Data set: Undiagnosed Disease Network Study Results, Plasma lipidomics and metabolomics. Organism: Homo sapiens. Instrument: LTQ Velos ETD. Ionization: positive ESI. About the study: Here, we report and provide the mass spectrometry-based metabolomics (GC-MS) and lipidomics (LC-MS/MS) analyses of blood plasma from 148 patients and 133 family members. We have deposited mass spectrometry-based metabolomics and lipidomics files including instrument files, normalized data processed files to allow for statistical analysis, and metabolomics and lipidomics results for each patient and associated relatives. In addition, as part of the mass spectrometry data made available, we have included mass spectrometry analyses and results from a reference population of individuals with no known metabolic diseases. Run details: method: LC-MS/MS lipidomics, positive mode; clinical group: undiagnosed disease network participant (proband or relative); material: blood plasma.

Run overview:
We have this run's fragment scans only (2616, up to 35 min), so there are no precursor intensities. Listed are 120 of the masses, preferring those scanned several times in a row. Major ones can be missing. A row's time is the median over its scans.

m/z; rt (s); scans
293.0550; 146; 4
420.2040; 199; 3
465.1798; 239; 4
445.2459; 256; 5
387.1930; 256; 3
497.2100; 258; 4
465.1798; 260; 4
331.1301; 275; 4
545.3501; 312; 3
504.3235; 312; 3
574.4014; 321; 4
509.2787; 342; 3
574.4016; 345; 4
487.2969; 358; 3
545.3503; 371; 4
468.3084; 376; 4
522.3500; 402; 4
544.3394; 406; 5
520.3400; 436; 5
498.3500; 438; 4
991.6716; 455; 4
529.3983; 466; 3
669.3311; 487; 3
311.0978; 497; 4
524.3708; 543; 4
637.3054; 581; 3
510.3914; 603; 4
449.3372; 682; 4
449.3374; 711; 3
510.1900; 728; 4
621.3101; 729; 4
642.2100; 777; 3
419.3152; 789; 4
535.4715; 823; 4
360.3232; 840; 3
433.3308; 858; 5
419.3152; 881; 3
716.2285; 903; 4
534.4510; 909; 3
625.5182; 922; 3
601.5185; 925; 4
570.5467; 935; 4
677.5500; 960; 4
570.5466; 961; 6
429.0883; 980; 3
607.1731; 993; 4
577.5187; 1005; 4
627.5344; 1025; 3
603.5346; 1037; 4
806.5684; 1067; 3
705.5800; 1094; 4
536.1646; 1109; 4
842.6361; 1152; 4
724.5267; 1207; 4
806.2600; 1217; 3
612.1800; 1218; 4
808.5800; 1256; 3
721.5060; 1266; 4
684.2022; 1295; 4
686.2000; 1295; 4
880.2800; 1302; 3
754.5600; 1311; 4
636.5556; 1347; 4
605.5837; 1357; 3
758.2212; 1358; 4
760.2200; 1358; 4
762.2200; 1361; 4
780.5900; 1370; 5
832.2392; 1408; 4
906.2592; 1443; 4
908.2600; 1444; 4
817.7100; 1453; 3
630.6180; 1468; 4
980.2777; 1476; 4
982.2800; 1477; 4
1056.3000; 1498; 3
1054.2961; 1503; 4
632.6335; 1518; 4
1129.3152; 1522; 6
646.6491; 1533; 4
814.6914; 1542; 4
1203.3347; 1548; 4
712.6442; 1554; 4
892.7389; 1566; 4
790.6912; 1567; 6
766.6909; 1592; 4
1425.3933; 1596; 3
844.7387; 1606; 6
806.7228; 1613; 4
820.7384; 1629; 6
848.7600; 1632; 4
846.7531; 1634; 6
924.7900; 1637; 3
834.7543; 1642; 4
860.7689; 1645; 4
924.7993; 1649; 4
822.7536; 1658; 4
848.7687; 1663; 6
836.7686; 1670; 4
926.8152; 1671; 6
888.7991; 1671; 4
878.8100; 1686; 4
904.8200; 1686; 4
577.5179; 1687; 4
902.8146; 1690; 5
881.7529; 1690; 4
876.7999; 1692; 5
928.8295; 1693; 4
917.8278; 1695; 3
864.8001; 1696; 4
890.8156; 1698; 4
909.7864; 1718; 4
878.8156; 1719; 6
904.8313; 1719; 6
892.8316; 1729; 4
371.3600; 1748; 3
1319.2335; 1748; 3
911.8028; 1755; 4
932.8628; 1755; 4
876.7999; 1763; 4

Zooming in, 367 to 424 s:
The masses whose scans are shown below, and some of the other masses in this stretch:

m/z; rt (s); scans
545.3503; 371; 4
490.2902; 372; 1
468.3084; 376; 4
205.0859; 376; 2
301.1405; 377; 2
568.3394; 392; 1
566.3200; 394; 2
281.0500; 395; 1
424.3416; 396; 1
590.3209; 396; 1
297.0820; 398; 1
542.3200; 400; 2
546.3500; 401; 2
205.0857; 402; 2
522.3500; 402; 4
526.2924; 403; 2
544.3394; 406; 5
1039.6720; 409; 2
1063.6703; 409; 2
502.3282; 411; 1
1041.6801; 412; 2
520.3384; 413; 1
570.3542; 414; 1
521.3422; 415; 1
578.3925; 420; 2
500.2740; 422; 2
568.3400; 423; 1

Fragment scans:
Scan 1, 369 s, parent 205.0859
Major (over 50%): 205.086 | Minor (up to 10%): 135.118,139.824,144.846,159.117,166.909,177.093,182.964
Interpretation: Ion formula probably C12H13O3+. A better scan would help confirm this.

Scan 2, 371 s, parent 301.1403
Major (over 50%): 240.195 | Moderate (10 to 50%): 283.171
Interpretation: Ion formula C16H22NaO4+; adduct and structure open. Another ion of the same compound would help confirm this. Much of the strong signal is not assigned to this ion.

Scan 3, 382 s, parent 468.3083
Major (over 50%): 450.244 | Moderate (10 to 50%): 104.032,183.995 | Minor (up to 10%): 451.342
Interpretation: Ion formula probably C22H47NO7P+. A better scan would help confirm this. Much of the strong signal is not assigned to this ion.

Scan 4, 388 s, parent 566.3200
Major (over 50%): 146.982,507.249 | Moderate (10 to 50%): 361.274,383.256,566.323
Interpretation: Likely the lipid LPC 20:4 (C28H50NO7P, [M+Na]+).
Fragment ions: 146.982: C2H5NaO4P+; 361.274: C23H37O3+; 507.249: C25H41NaO7P+; 566.323: C28H50NNaO7P+ (precursor)

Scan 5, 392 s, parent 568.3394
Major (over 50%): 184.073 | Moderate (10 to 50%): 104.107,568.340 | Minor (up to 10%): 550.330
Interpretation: lysophosphatidylcholine; LPC 22:6; C30H50NO7P; [M+H]+.
Fragment ions: 104.107: C5H14NO+; 184.073: C5H15NO4P+; 550.330: C30H49NO6P+; 568.340: C30H51NO7P+ (precursor)

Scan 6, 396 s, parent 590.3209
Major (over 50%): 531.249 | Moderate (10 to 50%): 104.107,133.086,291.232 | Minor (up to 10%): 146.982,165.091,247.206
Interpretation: Elutes with scan 5, and together they fit one molecule, C30H50NO7P, as [M+H]+ there and [M+Na]+ here. Tentatively the lipid LPC 22:6 (C30H50NO7P, [M+Na]+).
Fragment ions: 104.107: C5H14NO+; 146.982: C2H5NaO4P+; 165.091: C10H13O2+; 247.206: C17H27O+; 291.232: C19H31O2+; 531.249: C27H41NaO7P+

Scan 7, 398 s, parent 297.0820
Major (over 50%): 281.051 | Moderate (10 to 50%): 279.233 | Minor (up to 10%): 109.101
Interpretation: Reads as siloxane background ion.

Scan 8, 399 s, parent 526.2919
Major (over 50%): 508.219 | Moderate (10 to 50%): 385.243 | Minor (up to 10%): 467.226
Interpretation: Ion formula probably C27H45NO7P+. A better scan would help confirm this. Much of the strong signal is not assigned to this ion.

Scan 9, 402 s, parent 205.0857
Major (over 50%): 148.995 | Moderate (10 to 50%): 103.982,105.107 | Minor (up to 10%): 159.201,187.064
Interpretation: Ion formula probably C12H13O3+. A better scan would help confirm this. Much of the strong signal is not assigned to this ion.

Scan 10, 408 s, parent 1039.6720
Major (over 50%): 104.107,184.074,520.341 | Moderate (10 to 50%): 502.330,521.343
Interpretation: Ion formula probably C52H101N2O14P2+. Class: Glycerophospholipids.
Fragment ions: 104.107: C5H14NO+; 184.074: C5H15NO4P+

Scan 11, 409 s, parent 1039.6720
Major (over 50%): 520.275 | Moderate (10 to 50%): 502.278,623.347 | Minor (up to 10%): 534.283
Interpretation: Ion formula probably C52H101N2O14P2+. A better scan would help confirm this. Much of the strong signal is not assigned to this ion.

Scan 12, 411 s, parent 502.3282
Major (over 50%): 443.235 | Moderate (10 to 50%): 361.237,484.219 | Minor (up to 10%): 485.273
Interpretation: Ion formula probably C26H49NO6P+. A better scan would help confirm this. Much of the strong signal is not assigned to this ion.

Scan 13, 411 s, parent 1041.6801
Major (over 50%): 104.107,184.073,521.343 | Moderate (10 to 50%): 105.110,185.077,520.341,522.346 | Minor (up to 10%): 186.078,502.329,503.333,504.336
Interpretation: Ion formula probably C52H101N2O14P2+. What was isolated is the M+2 isotope of that ion.

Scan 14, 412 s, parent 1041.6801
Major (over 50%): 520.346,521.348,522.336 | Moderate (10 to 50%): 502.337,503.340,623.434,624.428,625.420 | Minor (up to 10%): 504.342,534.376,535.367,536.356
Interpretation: Ion formula probably C52H101N2O14P2+. What was isolated is the M+2 isotope of that ion.

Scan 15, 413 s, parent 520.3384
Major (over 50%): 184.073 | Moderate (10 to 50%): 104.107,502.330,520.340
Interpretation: Lipid: LPC 18:2 (C26H50NO7P, [M+H]+).
Fragment ions: 104.107: C5H14NO+; 184.073: C5H15NO4P+; 502.330: C26H49NO6P+; 520.340: C26H51NO7P+ (precursor)

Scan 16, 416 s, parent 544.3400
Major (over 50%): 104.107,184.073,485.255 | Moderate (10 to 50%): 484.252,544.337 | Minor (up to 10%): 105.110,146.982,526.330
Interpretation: Likely the lipid LPC 20:4 (C28H50NO7P, [M+H]+).
Fragment ions: 104.107: C5H14NO+; 184.073: C5H15NO4P+; 526.330: C28H49NO6P+; 544.337: C28H51NO7P+ (precursor)

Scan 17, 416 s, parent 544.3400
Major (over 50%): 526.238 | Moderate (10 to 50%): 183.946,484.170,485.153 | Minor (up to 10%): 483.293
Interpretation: Ion formula C28H51NO7P+; adduct and structure open. A better scan would help confirm this. Much of the strong signal is not assigned to this ion.

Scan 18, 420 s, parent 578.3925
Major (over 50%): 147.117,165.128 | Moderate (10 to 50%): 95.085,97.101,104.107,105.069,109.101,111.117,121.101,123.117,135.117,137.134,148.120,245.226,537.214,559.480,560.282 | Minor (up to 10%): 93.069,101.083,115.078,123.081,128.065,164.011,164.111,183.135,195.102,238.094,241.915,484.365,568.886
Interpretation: Low-mass fragments fit 165.128 C11H17O+, 147.117 C11H15+, 135.117 C10H15+, 123.117 C9H15+, 123.081 C8H11O+, 121.101 C9H13+, 111.117 C8H15+, 109.101 C8H13+, 104.107 C5H14NO+, 97.101 C7H13+, 95.085 C7H11+, 93.069 C7H9+. Often a marker: 104.107 (choline); isomers are possible.

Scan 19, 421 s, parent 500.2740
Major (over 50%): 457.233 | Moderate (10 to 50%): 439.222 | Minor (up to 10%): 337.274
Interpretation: Tentatively the lipid LPE 18:2 (C23H44NO7P, [M+Na]+).
Fragment ions: 337.274: C21H37O3+; 439.222: C21H37NaO6P+; 457.233: C21H39NaO7P+

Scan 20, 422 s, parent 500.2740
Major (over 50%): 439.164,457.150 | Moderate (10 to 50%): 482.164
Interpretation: Ion formula C23H44NNaO7P+; adduct and structure open. A better scan would help confirm this. Much of the strong signal is not assigned to this ion.

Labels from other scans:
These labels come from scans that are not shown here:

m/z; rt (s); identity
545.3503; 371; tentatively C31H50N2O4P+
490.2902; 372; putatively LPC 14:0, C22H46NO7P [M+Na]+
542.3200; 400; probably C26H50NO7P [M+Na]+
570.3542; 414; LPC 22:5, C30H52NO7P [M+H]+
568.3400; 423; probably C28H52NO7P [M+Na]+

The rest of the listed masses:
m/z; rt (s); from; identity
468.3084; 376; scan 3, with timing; probably [M+H]+ of the molecule that gives 490.2902 (putatively LPC 14:0)
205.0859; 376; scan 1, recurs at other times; tentatively C12H13O3+ (perhaps background, or a peak's tail)
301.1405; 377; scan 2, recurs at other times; probably C16H22NaO4+ (the spectrum may be mixed) (perhaps background, or a peak's tail)
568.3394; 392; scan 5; LPC 22:6, C30H50NO7P [M+H]+
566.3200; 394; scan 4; likely LPC 20:4, C28H50NO7P [M+Na]+
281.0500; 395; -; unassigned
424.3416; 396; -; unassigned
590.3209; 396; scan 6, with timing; probably [M+Na]+ of the molecule that gives 568.3394 (LPC 22:6)
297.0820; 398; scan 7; probably a siloxane background ion
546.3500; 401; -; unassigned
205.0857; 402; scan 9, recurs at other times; tentatively C12H13O3+ (the spectrum may be mixed) (perhaps background, or a peak's tail)
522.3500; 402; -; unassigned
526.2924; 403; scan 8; tentatively C27H45NO7P+ (the spectrum may be mixed)
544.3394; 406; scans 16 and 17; likely LPC 20:4, C28H50NO7P [M+H]+
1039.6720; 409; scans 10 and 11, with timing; probably [2M+H]+ of the molecule that gives 520.3384 (LPC 18:2)
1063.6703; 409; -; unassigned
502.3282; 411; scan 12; tentatively C26H49NO6P+ (the spectrum may be mixed)
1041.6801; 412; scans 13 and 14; perhaps an isotope peak of C52H101N2O14P2+
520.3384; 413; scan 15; LPC 18:2, C26H50NO7P [M+H]+
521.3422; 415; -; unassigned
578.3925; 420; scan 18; unassigned
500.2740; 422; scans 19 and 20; tentatively LPE 18:2, C23H44NO7P [M+Na]+

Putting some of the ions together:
- At 372 s, 2 masses probably come from one molecule, putatively LPC 14:0 (C22H46NO7P): 490.2902 [M+Na]+ and 468.3084 [M+H]+.
- At 392 s, 2 masses probably come from one molecule, LPC 22:6 (C30H50NO7P): 568.3394 [M+H]+ and 590.3209 [M+Na]+.
- At 413 s, 2 masses probably come from one molecule, LPC 18:2 (C26H50NO7P): 520.3384 [M+H]+ and 1039.6720 [2M+H]+.